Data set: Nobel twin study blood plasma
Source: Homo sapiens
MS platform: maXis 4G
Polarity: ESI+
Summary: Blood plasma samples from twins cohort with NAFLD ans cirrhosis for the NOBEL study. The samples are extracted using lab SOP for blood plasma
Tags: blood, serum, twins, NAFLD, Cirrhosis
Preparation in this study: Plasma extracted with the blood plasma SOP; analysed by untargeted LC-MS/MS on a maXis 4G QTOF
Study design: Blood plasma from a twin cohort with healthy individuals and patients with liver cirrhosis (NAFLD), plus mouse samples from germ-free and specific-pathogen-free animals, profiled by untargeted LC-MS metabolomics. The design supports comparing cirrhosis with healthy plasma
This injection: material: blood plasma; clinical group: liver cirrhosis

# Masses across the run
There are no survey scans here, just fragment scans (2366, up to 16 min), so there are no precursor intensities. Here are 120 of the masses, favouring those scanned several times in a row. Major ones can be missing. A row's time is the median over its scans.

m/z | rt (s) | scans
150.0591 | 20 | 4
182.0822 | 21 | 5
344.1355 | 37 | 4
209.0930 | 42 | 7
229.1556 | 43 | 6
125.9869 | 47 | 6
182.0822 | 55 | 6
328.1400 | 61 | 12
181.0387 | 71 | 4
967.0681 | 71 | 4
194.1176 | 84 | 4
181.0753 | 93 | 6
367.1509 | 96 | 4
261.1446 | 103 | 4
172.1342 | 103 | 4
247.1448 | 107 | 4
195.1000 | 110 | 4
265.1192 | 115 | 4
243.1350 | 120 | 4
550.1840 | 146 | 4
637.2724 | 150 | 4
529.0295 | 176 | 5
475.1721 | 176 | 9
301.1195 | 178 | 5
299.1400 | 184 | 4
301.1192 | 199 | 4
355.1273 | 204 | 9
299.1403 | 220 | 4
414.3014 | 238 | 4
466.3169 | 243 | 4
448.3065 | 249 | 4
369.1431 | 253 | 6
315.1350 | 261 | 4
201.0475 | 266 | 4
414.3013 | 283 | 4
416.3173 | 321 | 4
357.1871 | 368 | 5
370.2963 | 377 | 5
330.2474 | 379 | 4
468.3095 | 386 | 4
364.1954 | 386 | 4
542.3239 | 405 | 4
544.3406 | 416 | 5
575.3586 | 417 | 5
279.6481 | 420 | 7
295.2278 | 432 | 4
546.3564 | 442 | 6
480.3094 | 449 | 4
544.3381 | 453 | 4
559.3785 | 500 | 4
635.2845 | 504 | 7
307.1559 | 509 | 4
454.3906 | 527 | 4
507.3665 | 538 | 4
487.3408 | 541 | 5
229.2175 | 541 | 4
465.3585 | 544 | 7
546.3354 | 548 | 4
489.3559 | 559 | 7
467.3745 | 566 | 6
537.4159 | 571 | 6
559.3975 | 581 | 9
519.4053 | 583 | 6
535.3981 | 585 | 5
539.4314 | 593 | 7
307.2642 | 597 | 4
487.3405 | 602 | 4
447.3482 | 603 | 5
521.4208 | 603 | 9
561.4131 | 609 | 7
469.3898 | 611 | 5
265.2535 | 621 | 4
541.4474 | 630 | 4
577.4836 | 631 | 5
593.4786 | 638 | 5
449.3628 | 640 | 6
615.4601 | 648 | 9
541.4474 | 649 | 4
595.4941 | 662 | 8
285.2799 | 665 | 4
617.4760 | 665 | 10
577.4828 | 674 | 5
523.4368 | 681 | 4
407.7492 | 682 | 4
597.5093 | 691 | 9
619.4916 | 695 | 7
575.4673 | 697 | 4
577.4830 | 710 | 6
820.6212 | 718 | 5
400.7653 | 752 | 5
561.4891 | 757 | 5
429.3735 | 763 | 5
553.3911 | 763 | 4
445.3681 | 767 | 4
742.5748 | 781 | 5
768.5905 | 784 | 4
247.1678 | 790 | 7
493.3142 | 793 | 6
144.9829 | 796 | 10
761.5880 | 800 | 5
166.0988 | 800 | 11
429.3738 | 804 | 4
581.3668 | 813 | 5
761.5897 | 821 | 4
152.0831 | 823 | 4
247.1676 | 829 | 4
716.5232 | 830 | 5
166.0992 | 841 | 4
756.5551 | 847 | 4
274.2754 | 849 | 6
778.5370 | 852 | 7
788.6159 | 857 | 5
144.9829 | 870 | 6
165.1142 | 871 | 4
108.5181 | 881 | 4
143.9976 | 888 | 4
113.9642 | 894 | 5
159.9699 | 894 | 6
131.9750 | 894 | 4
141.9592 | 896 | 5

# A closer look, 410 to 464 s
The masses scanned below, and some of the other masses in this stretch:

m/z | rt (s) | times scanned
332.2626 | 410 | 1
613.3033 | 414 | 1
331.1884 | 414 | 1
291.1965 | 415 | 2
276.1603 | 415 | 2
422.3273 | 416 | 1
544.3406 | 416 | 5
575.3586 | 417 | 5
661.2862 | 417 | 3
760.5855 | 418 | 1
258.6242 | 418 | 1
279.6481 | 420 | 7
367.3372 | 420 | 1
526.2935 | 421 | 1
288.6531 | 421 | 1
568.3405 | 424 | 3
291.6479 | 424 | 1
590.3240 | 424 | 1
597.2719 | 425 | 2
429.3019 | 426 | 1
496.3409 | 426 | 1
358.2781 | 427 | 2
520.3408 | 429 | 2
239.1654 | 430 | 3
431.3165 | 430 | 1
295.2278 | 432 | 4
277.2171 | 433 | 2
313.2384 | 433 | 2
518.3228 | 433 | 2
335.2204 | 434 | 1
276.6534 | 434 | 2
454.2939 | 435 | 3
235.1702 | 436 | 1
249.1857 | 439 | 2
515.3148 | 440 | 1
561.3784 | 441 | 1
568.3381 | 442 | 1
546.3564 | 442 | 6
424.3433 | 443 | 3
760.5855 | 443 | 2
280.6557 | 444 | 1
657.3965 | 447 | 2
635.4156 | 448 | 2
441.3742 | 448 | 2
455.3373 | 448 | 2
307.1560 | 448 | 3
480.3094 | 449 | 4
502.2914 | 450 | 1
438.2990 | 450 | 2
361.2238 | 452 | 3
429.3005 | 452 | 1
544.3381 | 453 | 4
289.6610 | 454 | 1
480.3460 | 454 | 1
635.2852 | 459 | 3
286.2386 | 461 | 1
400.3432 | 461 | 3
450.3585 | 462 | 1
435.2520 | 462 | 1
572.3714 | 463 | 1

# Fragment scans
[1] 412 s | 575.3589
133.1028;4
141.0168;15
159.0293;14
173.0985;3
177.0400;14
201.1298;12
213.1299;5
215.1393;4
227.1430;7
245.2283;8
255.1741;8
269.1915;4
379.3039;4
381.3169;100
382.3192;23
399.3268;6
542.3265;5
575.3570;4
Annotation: Best ion formula, uncertain: C33H51O8+.
Peak assignments:
m/z 575.3570 C33H51O8+ (precursor)
m/z 399.3268 C27H43O2+ loss of C6H8O6
m/z 381.3169 C27H41O+ loss of C6H10O7
m/z 269.1915 C19H25O+
m/z 255.1741 C18H23O+
m/z 245.2283 C18H29+
m/z 227.1430 C16H19O+
m/z 177.0400 C6H9O6+
m/z 159.0293 C6H7O5+
m/z 133.1028 C10H13+

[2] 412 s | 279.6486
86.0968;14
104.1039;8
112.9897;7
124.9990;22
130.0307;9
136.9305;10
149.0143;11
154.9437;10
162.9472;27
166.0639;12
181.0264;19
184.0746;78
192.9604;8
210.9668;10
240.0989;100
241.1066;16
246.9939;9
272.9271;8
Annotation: Unassigned.

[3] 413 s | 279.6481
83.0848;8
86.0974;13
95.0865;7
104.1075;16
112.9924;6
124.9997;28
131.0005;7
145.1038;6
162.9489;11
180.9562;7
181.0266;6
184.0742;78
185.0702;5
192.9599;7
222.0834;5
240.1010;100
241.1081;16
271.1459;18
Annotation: No annotation.

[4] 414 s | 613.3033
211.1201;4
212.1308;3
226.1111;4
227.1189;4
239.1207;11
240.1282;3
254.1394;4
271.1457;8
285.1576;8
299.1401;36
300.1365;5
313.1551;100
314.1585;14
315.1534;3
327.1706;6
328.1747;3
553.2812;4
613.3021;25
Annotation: C35H41N4O6+; most likely C35H40N4O6 as [M+H]+. No structure assigned. Likely class: Tetrapyrroles and derivatives.
Chance of each structure for C35H40N4O6 [M+H]+:
C=CC1=C(C)C(=Cc2[nH]c(Cc3[nH]c(C=C4NC(=O)C(C)=C4C=C)c(C)c3CCC(=O)OC)c(CCC(=O)OC)c2C)NC1=O (0.33)
C=C=c1c(C)c(O)[nH]c1=Cc1[nH]c(Cc2[nH]c(C=c3[nH]c(O)c(C)c3=C=C)c(C)c2CC(C)C(=O)O)c(CC(C)C(=O)O)c1C (0.10)
C=CC1=C(C)C(=O)NC1=Cc1[nH]c(Cc2[nH]c(C=C3NC(=O)C(C)=C3C=C)c(C)c2CCC(=O)OC)c(CCC(=O)OC)c1C (0.06)
C=CC1=C(C)C(=Cc2[nH]c(Cc3[nH]c(C=C4NC(=O)C(C=C)=C4C)c(C)c3CCC(=O)OC)c(CCC(=O)OC)c2C)NC1=O (0.05)
C=CC1=C(C)C(=Cc2[nH]c(Cc3[nH]c(C=C4NC(=O)C(C=C)=C4C)c(C)c3C(C)CC(=O)O)c(C(C)CC(=O)O)c2C)NC1=O (0.05)
none of these (0.41)
Peak assignments:
m/z 613.3021 C35H41N4O6+ (precursor)
m/z 327.1706 C19H23N2O3+
m/z 313.1551 C18H21N2O3+
m/z 300.1365 C16H18N3O3+
m/z 299.1401 C17H19N2O3+
m/z 285.1576 C12H21N4O4+
m/z 271.1457 C16H19N2O2+

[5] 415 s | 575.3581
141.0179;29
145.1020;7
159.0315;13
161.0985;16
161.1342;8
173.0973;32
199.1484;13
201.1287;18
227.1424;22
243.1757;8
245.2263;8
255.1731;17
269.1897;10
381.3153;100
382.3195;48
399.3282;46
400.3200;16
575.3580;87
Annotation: Best ion formula, uncertain: C33H51O8+. Likely class: Steroids and steroid derivatives.
Peak assignments:
m/z 575.3580 C33H51O8+ (precursor)
m/z 399.3282 C27H43O2+ loss of C6H8O6
m/z 381.3153 C27H41O+ loss of C6H10O7
m/z 269.1897 C19H25O+
m/z 245.2263 C18H29+
m/z 243.1757 C17H23O+
m/z 201.1287 C14H17O+
m/z 199.1484 C15H19+
m/z 173.0973 C12H13O+
m/z 161.1342 C12H17+
m/z 145.1020 C11H13+

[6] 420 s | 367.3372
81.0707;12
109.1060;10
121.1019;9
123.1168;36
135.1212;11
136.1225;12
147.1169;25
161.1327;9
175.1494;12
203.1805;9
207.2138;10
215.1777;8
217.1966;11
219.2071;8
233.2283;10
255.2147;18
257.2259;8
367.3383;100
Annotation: Best ion formula, uncertain: C27H43+.

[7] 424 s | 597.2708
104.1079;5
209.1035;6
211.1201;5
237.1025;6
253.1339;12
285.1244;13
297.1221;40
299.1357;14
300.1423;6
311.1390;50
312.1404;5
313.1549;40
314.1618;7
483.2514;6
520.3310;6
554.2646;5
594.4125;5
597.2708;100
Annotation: Losses from the precursor: HNCO to 554.2646. Fragments with one fitting formula: 104.1079 C5H14NO+. Formula candidates: C27H42N4O9P+ 0.11.

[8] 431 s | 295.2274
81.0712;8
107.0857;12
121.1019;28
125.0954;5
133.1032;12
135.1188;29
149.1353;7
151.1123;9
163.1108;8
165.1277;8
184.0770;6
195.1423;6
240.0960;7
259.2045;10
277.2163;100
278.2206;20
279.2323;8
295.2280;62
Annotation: Composition C18H31O3+; not identified further.
Peak assignments:
m/z 295.2280 C18H31O3+ (precursor)
m/z 277.2163 C18H29O2+ loss of H2O
m/z 165.1277 C11H17O+ loss of C7H14O2
m/z 151.1123 C10H15O+ loss of C8H16O2
m/z 121.1019 C9H13+ loss of C9H18O3
m/z 107.0857 C8H11+ loss of C10H20O3
m/z 81.0712 C6H9+

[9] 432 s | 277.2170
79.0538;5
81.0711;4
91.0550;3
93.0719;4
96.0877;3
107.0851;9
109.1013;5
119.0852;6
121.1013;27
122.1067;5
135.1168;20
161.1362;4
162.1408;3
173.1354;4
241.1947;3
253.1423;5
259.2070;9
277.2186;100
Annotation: Composition C18H29O2+; not identified further.
Peak assignments:
m/z 277.2186 C18H29O2+ (precursor)
m/z 259.2070 C18H27O+ loss of H2O
m/z 162.1408 C12H18+•
m/z 135.1168 C10H15+ loss of C8H14O2
m/z 121.1013 C9H13+ loss of C9H16O2
m/z 119.0852 C9H11+ loss of C9H18O2
m/z 109.1013 C8H13+ loss of C10H16O2
m/z 107.0851 C8H11+ loss of C10H18O2
m/z 91.0550 C7H7+ loss of C11H22O2
m/z 81.0711 C6H9+ loss of C12H20O2
m/z 79.0538 C6H7+ loss of C12H22O2

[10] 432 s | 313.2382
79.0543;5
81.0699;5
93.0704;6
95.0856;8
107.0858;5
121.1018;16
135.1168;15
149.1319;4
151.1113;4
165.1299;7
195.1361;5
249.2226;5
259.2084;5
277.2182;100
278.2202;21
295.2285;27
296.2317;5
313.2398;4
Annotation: Composition C18H33O4+; not identified further.
Peak assignments:
m/z 313.2398 C18H33O4+ (precursor)
m/z 295.2285 C18H31O3+ loss of H2O
m/z 277.2182 C18H29O2+ loss of 2 H2O
m/z 259.2084 C18H27O+ loss of 3 H2O
m/z 249.2226 C17H29O+ loss of CH2O2 + H2O
m/z 135.1168 C10H15+ loss of C8H18O4
m/z 121.1018 C9H13+ loss of C9H20O4
m/z 107.0858 C8H11+
m/z 95.0856 C7H11+
m/z 93.0704 C7H9+
m/z 81.0699 C6H9+
m/z 79.0543 C6H7+

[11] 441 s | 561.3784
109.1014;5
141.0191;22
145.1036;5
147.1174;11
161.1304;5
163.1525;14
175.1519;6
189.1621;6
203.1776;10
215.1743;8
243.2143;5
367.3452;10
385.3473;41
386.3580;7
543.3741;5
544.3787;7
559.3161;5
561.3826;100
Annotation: Best ion formula, uncertain: C33H53O7+.
Chance of each structure for C33H52O7 [M+H]+:
Vitamin D3 glucosiduronate, C=C1CCC(OC2OC(C(=O)O)C(O)C(O)C2O)CC1=CC=C1CCCC2(C)C1CCC2C(C)CCCC(C)C (0.31)
CC(C)CCCC(C)C1CCC2C3CC=C4CC(OC(=O)CC(O)(CC(=O)O)C(=O)O)CCC4(C)C3CCC12C (0.15)
CC1CCC2(OC1)OC1CC3C4CC=C5CC(C6OC(CO)C(O)C(O)C6O)CCC5(C)C4CCC3(C)C1C2C (0.04)
none of these (0.50)
Peak assignments:
m/z 561.3826 C33H53O7+ (precursor)
m/z 544.3787 C33H52O6+•
m/z 543.3741 C33H51O6+ loss of H2O
m/z 386.3580 C27H46O+•
m/z 385.3473 C27H45O+ loss of C6H8O6
m/z 147.1174 C11H15+
m/z 141.0191 C6H5O4+
m/z 109.1014 C8H13+

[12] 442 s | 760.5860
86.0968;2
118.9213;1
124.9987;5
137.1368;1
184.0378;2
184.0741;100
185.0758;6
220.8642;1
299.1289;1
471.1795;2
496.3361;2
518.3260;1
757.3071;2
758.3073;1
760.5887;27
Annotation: PC 34:1, C42H82NO8P, [M+H]+; phosphatidylcholine by its class-specific fragments.
Peak assignments:
m/z 760.5887 C42H83NO8P+ (precursor)
m/z 184.0741 C5H15NO4P+

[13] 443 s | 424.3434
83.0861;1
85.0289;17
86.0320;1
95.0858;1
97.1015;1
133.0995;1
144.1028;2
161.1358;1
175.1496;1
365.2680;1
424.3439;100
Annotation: Composition C25H46NO4+; not identified further. Likely class: Fatty Acyls.
Peak assignments:
m/z 424.3439 C25H46NO4+ (precursor)
m/z 144.1028 C7H14NO2+
m/z 97.1015 C7H13+
m/z 85.0289 C4H5O2+
m/z 83.0861 C6H11+

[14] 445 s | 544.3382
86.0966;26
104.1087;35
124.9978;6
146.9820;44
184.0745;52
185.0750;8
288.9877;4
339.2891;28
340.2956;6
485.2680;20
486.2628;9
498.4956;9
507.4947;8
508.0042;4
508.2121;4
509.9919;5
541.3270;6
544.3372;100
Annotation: Composition C26H52NNaO7P+; not identified further. Likely class: Glycerophospholipids.
Peak assignments:
m/z 544.3372 C26H52NNaO7P+ (precursor)
m/z 486.2628 C22H42NNaO7P+ loss of C4H10
m/z 485.2680 C23H43NaO7P+ loss of C3H9N
m/z 146.9820 C2H5NaO4P+
m/z 86.0966 C5H12N+

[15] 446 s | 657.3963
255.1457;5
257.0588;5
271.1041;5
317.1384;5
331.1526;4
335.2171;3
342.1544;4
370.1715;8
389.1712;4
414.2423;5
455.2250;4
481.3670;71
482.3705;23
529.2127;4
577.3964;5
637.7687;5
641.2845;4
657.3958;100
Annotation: C36H58NaO9+; most likely C36H58O9 as [M+Na]+. No structure assigned. This ion alone may not settle the call.
Peak assignments:
m/z 657.3958 C36H58NaO9+ (precursor)
m/z 481.3670 C30H50NaO3+ loss of C6H8O6
m/z 455.2250 C21H36NaO9+
m/z 331.1526 C17H24NaO5+
m/z 271.1041 C9H19O9+
m/z 255.1457 C10H23O7+

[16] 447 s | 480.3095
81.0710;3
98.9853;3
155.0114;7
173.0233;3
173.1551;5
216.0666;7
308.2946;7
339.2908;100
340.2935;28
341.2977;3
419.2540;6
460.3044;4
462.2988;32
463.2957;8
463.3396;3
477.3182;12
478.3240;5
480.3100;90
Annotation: LPE 18:1, C23H46NO7P, [M+H]+; lysophosphatidylethanolamine by its class-specific fragments.
Peak assignments:
m/z 480.3100 C23H47NO7P+ (precursor)
m/z 462.2988 C23H45NO6P+ loss of H2O
m/z 339.2908 C21H39O3+ loss of C2H8NO4P
m/z 308.2946 C20H38NO+ loss of C3H9O6P
m/z 173.1551 C10H21O2+
m/z 155.0114 C3H8O5P+

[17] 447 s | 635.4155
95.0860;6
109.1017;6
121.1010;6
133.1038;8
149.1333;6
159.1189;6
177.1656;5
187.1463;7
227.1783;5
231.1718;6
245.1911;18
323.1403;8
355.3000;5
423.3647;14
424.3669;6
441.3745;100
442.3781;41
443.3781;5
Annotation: Comes out with scan 15, and the two masses fit one molecule, C36H58O9, as [M+Na]+ there and [M+H]+ here. The ion is then C36H59O9+.
Peak assignments:
m/z 441.3745 C30H49O2+ loss of C6H10O7
m/z 423.3647 C30H47O+
m/z 355.3000 C25H39O+
m/z 245.1911 C17H25O+
m/z 177.1656 C13H21+
m/z 149.1333 C11H17+
m/z 121.1010 C9H13+
m/z 109.1017 C8H13+
m/z 95.0860 C7H11+

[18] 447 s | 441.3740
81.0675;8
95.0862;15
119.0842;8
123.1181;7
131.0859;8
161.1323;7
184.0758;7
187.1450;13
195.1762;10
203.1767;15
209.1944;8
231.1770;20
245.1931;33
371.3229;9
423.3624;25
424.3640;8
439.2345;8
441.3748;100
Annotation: Best ion formula, uncertain: C30H49O2+.

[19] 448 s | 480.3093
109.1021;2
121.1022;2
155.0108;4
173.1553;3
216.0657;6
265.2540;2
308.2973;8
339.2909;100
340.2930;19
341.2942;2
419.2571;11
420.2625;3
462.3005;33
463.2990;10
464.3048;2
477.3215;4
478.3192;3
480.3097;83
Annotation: lysophosphatidylethanolamine; LPE 18:1; C23H46NO7P; [M+H]+.
Peak assignments:
m/z 480.3097 C23H47NO7P+ (precursor)
m/z 462.3005 C23H45NO6P+ loss of H2O
m/z 419.2571 C21H40O6P+ loss of C2H7NO
m/z 339.2909 C21H39O3+ loss of C2H8NO4P
m/z 308.2973 C20H38NO+ loss of C3H9O6P
m/z 155.0108 C3H8O5P+

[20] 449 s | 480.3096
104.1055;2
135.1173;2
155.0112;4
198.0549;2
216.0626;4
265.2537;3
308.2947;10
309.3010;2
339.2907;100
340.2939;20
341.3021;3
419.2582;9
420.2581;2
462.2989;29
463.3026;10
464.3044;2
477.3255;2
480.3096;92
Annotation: LPE 18:1, C23H46NO7P, [M+H]+; lysophosphatidylethanolamine by its class-specific fragments. The chain is known only by its carbons and double bonds.
Peak assignments:
m/z 480.3096 C23H47NO7P+ (precursor)
m/z 462.2989 C23H45NO6P+ loss of H2O
m/z 419.2582 C21H40O6P+ loss of C2H7NO
m/z 339.2907 C21H39O3+ loss of C2H8NO4P
m/z 308.2947 C20H38NO+ loss of C3H9O6P
m/z 155.0112 C3H8O5P+

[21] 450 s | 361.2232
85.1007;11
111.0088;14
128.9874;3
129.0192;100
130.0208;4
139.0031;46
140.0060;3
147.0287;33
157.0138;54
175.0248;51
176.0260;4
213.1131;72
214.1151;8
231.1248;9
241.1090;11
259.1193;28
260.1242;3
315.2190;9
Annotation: C18H33O7+; most likely C18H32O7 as [M+H]+. No structure assigned. Likely class: Carboxylic acids and derivatives.
Chance of each structure for C18H32O7 [M+H]+:
CCCCCCOC(=O)CC(O)(CC(=O)OCCCCCC)C(=O)O (0.44)
5-hexoxy-3-hexoxycarbonyl-3-hydroxy-5-oxopentanoic acid, CCCCCCOC(=O)CC(O)(CC(=O)O)C(=O)OCCCCCC (0.05)
none of these (0.51)
Peak assignments:
m/z 315.2190 C17H31O5+ loss of CH2O2
m/z 259.1193 C12H19O6+ loss of C6H14O
m/z 231.1248 C11H19O5+ loss of C7H14O2
m/z 213.1131 C11H17O4+ loss of C7H16O3
m/z 175.0248 C6H7O6+ loss of C12H26O
m/z 157.0138 C6H5O5+
m/z 147.0287 C5H7O5+
m/z 129.0192 C5H5O4+
m/z 111.0088 C5H3O3+
m/z 85.1007 C6H13+

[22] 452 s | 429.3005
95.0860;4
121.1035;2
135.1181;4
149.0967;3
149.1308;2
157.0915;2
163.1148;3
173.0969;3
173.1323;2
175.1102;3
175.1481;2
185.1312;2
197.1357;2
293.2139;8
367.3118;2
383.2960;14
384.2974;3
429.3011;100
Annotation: Composition C27H41O4+; not identified further.
Peak assignments:
m/z 429.3011 C27H41O4+ (precursor)
m/z 383.2960 C26H39O2+ loss of CH2O2
m/z 293.2139 C18H29O3+ loss of C9H12O
m/z 175.1481 C13H19+
m/z 173.1323 C13H17+
m/z 173.0969 C12H13O+
m/z 149.0967 C10H13O+
m/z 135.1181 C10H15+
m/z 95.0860 C7H11+

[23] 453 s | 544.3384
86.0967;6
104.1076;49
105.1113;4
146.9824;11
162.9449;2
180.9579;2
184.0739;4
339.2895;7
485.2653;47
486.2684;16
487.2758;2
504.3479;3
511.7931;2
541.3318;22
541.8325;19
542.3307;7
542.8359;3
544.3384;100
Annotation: C26H52NNaO7P+; most likely C26H52NO7P as [M+Na]+. No structure assigned. Likely class: Glycerophospholipids.
Peak assignments:
m/z 544.3384 C26H52NNaO7P+ (precursor)
m/z 485.2653 C23H43NaO7P+ loss of C3H9N
m/z 146.9824 C2H5NaO4P+
m/z 104.1076 C5H14NO+
m/z 86.0967 C5H12N+

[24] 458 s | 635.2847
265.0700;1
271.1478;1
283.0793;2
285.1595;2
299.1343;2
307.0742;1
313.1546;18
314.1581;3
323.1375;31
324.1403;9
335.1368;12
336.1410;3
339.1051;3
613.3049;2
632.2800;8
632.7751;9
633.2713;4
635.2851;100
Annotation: C35H40N4NaO6+; most likely C35H40N4O6 as [M+Na]+. No structure assigned. Likely class: Tetrapyrroles and derivatives.
Chance of each structure for C35H40N4O6 [M+Na]+:
C=CC1=C(C)C(=Cc2[nH]c(Cc3[nH]c(C=C4NC(=O)C(C)=C4C=C)c(C)c3CCC(=O)OC)c(CCC(=O)OC)c2C)NC1=O (0.23)
C=CC1=C(C)C(=O)NC1=Cc1[nH]c(Cc2[nH]c(C=C3NC(=O)C(C)=C3C=C)c(C)c2CCC(=O)OC)c(CCC(=O)OC)c1C (0.19)
C=CC1=C(C)C(=O)NC1=Cc1[nH]c(Cc2[nH]c(C=C3NC(=O)C(C)=C3C=C)c(C)c2CC(C)C(=O)O)c(CC(C)C(=O)O)c1C (0.06)
C=CC1=C(C)C(=Cc2[nH]c(Cc3[nH]c(C=C4NC(=O)C(C=C)=C4C)c(C)c3CCC(=O)OC)c(CCC(=O)OC)c2C)NC1=O (0.05)
none of these (0.47)
Peak assignments:
m/z 635.2851 C35H40N4NaO6+ (precursor)
m/z 339.1051 C23H15O3+
m/z 299.1343 C10H20N4NaO5+

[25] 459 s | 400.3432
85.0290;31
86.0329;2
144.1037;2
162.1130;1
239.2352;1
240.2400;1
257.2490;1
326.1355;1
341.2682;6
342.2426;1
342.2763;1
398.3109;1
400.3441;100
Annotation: Lipid: CAR 16:0 (C23H45NO4, [M+H]+).
Peak assignments:
m/z 400.3441 C23H46NO4+ (precursor)
m/z 341.2682 C20H37O4+ loss of C3H9N
m/z 85.0290 C4H5O2+

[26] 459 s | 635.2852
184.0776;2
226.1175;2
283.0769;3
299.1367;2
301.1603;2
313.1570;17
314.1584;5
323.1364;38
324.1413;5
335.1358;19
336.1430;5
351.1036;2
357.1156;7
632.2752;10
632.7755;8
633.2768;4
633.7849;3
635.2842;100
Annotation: C35H40N4NaO6+; most likely C35H40N4O6 as [M+Na]+. No structure assigned. Likely class: Tetrapyrroles and derivatives.
Chance of each structure for C35H40N4O6 [M+Na]+:
C=CC1=C(C)C(=Cc2[nH]c(Cc3[nH]c(C=C4NC(=O)C(C)=C4C=C)c(C)c3CCC(=O)OC)c(CCC(=O)OC)c2C)NC1=O (0.23)
C=CC1=C(C)C(=O)NC1=Cc1[nH]c(Cc2[nH]c(C=C3NC(=O)C(C)=C3C=C)c(C)c2CCC(=O)OC)c(CCC(=O)OC)c1C (0.19)
C=CC1=C(C)C(=O)NC1=Cc1[nH]c(Cc2[nH]c(C=C3NC(=O)C(C)=C3C=C)c(C)c2CC(C)C(=O)O)c(CC(C)C(=O)O)c1C (0.06)
C=CC1=C(C)C(=Cc2[nH]c(Cc3[nH]c(C=C4NC(=O)C(C=C)=C4C)c(C)c3CCC(=O)OC)c(CCC(=O)OC)c2C)NC1=O (0.05)
none of these (0.47)
Peak assignments:
m/z 357.1156 C23H17O4+
m/z 351.1036 C24H15O3+
m/z 336.1430 C15H23NNaO6+
m/z 301.1603 C22H21O+
m/z 283.0769 C20H11O2+
m/z 226.1175 C8H17N3NaO3+
m/z 184.0776 C12H10NO+

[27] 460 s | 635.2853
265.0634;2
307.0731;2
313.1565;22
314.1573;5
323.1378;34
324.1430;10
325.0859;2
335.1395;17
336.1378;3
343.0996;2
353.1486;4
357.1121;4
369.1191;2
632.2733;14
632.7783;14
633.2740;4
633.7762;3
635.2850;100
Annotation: C35H40N4NaO6+; most likely C35H40N4O6 as [M+Na]+. No structure assigned. Likely class: Tetrapyrroles and derivatives.
Chance of each structure for C35H40N4O6 [M+Na]+:
C=CC1=C(C)C(=Cc2[nH]c(Cc3[nH]c(C=C4NC(=O)C(C)=C4C=C)c(C)c3CCC(=O)OC)c(CCC(=O)OC)c2C)NC1=O (0.23)
C=CC1=C(C)C(=O)NC1=Cc1[nH]c(Cc2[nH]c(C=C3NC(=O)C(C)=C3C=C)c(C)c2CCC(=O)OC)c(CCC(=O)OC)c1C (0.19)
C=CC1=C(C)C(=O)NC1=Cc1[nH]c(Cc2[nH]c(C=C3NC(=O)C(C)=C3C=C)c(C)c2CC(C)C(=O)O)c(CC(C)C(=O)O)c1C (0.06)
C=CC1=C(C)C(=Cc2[nH]c(Cc3[nH]c(C=C4NC(=O)C(C=C)=C4C)c(C)c3CCC(=O)OC)c(CCC(=O)OC)c2C)NC1=O (0.05)
none of these (0.47)

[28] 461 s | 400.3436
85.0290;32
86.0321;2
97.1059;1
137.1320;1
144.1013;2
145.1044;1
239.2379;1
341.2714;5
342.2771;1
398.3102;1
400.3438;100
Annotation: CAR 16:0, C23H45NO4, [M+H]+; acylcarnitine by its class-specific fragments.
Peak assignments:
m/z 400.3438 C23H46NO4+ (precursor)
m/z 341.2714 C20H37O4+ loss of C3H9N
m/z 239.2379 C16H31O+ loss of C7H15NO3
m/z 85.0290 C4H5O2+

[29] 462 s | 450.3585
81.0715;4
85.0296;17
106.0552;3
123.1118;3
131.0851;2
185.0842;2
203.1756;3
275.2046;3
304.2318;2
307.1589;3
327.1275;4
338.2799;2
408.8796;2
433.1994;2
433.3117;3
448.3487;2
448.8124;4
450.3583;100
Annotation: [M+H]+ of CAR 20:3, C27H47NO4 (rule-based lipid annotation).
Peak assignments:
m/z 450.3583 C27H48NO4+ (precursor)
m/z 185.0842 C12H11NO+•
m/z 85.0296 C4H5O2+

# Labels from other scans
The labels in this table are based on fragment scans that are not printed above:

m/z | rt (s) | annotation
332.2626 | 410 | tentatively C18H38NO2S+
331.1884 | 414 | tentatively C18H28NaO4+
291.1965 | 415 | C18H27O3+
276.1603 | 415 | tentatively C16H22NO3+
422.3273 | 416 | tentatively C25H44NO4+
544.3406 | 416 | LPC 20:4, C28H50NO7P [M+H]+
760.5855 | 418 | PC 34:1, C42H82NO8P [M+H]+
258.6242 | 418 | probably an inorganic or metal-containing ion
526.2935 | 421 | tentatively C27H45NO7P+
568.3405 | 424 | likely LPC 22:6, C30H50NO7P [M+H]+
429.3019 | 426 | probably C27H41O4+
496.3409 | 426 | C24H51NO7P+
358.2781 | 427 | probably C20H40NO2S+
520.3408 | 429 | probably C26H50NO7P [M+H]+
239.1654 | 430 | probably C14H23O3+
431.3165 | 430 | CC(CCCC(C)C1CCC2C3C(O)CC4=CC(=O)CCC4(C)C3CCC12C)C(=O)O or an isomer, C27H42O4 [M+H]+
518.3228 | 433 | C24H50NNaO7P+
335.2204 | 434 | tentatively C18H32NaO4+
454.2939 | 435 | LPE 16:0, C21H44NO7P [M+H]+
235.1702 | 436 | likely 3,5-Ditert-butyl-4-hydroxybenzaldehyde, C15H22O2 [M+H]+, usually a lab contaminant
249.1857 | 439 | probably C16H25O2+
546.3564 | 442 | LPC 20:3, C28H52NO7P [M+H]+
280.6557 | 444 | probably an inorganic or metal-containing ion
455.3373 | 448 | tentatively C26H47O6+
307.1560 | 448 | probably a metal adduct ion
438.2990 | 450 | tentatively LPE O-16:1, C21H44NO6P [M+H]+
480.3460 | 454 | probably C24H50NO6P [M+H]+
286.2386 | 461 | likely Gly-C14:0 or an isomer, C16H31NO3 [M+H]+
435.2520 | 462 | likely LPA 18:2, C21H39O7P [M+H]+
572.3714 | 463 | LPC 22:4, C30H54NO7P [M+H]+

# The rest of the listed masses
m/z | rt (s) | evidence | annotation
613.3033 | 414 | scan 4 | probably C35H40N4O6 [M+H]+
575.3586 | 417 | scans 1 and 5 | tentatively C33H51O8+
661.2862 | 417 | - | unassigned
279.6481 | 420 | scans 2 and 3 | unassigned
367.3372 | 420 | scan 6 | tentatively C27H43+
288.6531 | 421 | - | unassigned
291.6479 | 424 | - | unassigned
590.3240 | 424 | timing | probably [M+Na]+ of the molecule that gives 568.3405 (likely LPC 22:6)
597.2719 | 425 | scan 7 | unassigned
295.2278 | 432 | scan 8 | C18H31O3+
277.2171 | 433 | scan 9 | C18H29O2+
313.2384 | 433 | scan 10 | C18H33O4+
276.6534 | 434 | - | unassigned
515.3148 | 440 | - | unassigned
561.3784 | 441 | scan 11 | tentatively C33H53O7+
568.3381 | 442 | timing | probably [M+Na]+ of the molecule that gives 546.3564 (LPC 20:3)
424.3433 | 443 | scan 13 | C25H46NO4+
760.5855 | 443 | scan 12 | PC 34:1, C42H82NO8P [M+H]+
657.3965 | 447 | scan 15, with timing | probably [M+Na]+ of the molecule that gives 635.4156 (C36H58O9)
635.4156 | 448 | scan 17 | probably C36H58O9 [M+H]+
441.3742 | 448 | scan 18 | tentatively C30H49O2+
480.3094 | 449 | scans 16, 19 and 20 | LPE 18:1, C23H46NO7P [M+H]+
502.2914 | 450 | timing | probably [M+Na]+ of the molecule that gives 480.3094 (LPE 18:1)
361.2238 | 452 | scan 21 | probably C18H32O7 [M+H]+
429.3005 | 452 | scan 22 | C27H41O4+
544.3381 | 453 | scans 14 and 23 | probably C26H52NO7P [M+Na]+
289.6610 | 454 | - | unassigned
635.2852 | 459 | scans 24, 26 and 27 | probably C35H40N4O6 [M+Na]+
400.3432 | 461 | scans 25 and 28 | CAR 16:0, C23H45NO4 [M+H]+
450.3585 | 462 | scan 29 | CAR 20:3, C27H47NO4 [M+H]+

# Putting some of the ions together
- At 424 s, 2 masses probably come from one molecule, likely LPC 22:6 (C30H50NO7P): 568.3405 [M+H]+ and 590.3240 [M+Na]+.
- At 442 s, 2 masses probably come from one molecule, LPC 20:3 (C28H52NO7P): 546.3564 [M+H]+ and 568.3381 [M+Na]+.
- At 448 s, 2 masses probably come from one molecule, C36H58O9: 635.4156 [M+H]+ and 657.3965 [M+Na]+.
- At 449 s, 2 masses probably come from one molecule, LPE 18:1 (C23H46NO7P): 480.3094 [M+H]+ and 502.2914 [M+Na]+.